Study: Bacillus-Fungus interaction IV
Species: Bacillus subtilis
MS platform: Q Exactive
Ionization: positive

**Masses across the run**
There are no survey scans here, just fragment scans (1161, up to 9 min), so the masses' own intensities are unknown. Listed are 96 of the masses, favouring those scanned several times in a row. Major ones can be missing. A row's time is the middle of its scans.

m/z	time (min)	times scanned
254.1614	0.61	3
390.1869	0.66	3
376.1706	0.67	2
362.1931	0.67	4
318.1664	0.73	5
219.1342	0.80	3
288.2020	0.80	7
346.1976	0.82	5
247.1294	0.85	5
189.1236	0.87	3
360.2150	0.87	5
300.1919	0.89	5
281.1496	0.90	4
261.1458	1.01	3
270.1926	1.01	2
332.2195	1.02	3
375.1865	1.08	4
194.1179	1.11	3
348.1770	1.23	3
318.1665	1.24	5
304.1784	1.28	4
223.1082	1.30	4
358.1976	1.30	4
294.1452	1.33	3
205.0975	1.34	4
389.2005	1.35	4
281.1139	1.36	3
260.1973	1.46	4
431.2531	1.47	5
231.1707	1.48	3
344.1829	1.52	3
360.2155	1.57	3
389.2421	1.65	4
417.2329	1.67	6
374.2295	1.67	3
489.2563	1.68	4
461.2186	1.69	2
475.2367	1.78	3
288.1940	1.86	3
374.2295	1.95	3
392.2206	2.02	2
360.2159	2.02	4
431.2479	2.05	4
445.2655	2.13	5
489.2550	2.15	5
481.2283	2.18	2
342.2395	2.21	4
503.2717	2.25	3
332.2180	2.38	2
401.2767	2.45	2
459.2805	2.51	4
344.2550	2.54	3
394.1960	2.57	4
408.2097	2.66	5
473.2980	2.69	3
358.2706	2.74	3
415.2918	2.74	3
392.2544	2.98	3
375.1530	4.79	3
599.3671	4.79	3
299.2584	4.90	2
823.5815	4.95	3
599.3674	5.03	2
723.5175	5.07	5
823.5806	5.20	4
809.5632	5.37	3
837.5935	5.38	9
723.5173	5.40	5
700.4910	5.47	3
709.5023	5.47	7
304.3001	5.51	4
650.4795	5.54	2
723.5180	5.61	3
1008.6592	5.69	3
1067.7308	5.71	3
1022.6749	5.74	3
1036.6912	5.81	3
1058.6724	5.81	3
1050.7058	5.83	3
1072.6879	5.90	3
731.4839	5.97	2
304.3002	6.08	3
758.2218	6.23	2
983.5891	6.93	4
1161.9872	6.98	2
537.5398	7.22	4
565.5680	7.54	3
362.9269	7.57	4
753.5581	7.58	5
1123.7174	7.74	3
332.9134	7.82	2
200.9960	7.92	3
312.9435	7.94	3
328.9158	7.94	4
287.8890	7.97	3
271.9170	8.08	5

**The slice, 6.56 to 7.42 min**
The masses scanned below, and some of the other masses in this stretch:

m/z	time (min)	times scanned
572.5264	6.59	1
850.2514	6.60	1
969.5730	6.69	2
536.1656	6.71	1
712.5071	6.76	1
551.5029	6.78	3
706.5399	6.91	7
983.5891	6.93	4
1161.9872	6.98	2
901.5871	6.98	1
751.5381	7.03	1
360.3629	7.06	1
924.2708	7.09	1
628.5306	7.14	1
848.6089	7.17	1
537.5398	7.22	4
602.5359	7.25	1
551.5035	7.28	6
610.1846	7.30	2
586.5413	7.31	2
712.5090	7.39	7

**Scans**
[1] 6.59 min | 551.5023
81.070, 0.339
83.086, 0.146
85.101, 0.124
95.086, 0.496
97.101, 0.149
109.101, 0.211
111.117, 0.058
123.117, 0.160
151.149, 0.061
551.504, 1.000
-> Tentative composition C35H67O4+. Estimated probability 0.70.
Peak formulas, by exact mass: 81.070: C6H9+; 83.086: C6H11+; 85.101: C6H13+; 95.086: C7H11+; 97.101: C7H13+; 109.101: C8H13+; 111.117: C8H15+; 123.117: C9H15+; 151.149: C11H19+; 551.504: C35H67O4+ (precursor)

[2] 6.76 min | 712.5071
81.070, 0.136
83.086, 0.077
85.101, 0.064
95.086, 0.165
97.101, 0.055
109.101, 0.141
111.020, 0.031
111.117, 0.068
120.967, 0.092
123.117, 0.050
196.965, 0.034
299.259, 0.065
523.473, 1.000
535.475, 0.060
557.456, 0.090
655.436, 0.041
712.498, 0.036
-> Small ions: 111.117 C8H15+, 109.101 C8H13+, 97.101 C7H13+, 95.086 C7H11+, 85.101 C6H13+, 83.086 C6H11+, 81.070 C6H9+.

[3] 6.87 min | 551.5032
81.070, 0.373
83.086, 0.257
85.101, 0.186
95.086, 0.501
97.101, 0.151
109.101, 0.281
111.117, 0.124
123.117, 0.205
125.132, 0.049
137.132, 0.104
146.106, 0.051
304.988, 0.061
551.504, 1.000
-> Tentative composition C35H67O4+. Estimated probability 0.70. Class: Glycerolipids.
Peak formulas, by exact mass: 81.070: C6H9+; 83.086: C6H11+; 85.101: C6H13+; 95.086: C7H11+; 97.101: C7H13+; 109.101: C8H13+; 111.117: C8H15+; 123.117: C9H15+; 125.132: C9H17+; 137.132: C10H17+; 551.504: C35H67O4+ (precursor)

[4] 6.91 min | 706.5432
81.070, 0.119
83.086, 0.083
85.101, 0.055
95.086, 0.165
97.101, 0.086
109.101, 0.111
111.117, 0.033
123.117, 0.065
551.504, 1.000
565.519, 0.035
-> Small ions: 123.117 C9H15+, 109.101 C8H13+, 97.101 C7H13+, 95.086 C7H11+, 85.101 C6H13+, 83.086 C6H11+, 81.070 C6H9+. Tentative formulas, best first: C45H72NO5+ 0.20.

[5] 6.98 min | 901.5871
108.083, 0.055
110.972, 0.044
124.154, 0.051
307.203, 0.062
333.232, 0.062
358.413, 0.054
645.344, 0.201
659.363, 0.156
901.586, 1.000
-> Tentative composition C46H86NaO15+. Estimated probability 0.65.
Peak formulas, by exact mass: 645.344: C30H54NaO13+; 659.363: C31H56NaO13+; 901.586: C46H86NaO15+ (precursor)

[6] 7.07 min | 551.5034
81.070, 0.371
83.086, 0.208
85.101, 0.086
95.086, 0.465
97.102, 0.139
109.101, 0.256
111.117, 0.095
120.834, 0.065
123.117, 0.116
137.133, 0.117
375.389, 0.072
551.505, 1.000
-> Tentative composition C35H67O4+. Estimated probability 0.70. Class: Glycerolipids.
Peak formulas, by exact mass: 81.070: C6H9+; 83.086: C6H11+; 85.101: C6H13+; 95.086: C7H11+; 97.102: C7H13+; 109.101: C8H13+; 111.117: C8H15+; 123.117: C9H15+; 137.133: C10H17+; 551.505: C35H67O4+ (precursor)

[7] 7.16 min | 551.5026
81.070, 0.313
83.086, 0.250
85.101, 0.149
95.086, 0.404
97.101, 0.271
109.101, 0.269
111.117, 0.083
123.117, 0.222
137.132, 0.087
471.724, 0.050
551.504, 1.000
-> Tentative composition C35H67O4+. Estimated probability 0.70. Class: Glycerolipids.
Peak formulas, by exact mass: 81.070: C6H9+; 83.086: C6H11+; 85.101: C6H13+; 95.086: C7H11+; 97.101: C7H13+; 109.101: C8H13+; 111.117: C8H15+; 123.117: C9H15+; 137.132: C10H17+; 551.504: C35H67O4+ (precursor)

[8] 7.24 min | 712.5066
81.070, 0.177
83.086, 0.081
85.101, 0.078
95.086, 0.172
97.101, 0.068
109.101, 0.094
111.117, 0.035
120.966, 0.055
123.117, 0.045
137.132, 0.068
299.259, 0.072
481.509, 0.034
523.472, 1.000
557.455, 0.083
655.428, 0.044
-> Small ions: 137.132 C10H17+, 109.101 C8H13+, 97.101 C7H13+, 95.086 C7H11+, 85.101 C6H13+, 83.086 C6H11+, 81.070 C6H9+. Tentative formulas, best first: C45H66N3O4+ 0.12.

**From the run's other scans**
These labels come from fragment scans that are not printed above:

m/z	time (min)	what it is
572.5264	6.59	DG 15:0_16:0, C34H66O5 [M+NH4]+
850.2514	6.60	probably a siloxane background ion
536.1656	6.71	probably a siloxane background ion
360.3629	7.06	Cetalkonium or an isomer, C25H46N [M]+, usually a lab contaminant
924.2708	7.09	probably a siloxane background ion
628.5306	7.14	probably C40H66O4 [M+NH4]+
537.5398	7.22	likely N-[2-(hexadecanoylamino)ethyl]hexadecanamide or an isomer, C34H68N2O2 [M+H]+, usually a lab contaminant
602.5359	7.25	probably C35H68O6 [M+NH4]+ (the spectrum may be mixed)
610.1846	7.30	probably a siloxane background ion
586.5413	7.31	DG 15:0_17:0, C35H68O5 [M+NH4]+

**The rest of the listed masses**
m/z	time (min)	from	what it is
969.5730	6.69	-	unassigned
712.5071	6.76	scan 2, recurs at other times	unassigned (perhaps background, or a peak's tail)
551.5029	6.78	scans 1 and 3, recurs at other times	tentatively C35H67O4+ (perhaps background, or a peak's tail)
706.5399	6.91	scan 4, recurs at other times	unassigned (perhaps background, or a peak's tail)
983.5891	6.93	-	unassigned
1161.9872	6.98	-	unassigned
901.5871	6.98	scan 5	tentatively C46H86NaO15+
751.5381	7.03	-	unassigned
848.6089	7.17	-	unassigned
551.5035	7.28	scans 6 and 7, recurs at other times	tentatively C35H67O4+ (perhaps background, or a peak's tail)
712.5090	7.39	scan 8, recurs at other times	unassigned (perhaps background, or a peak's tail)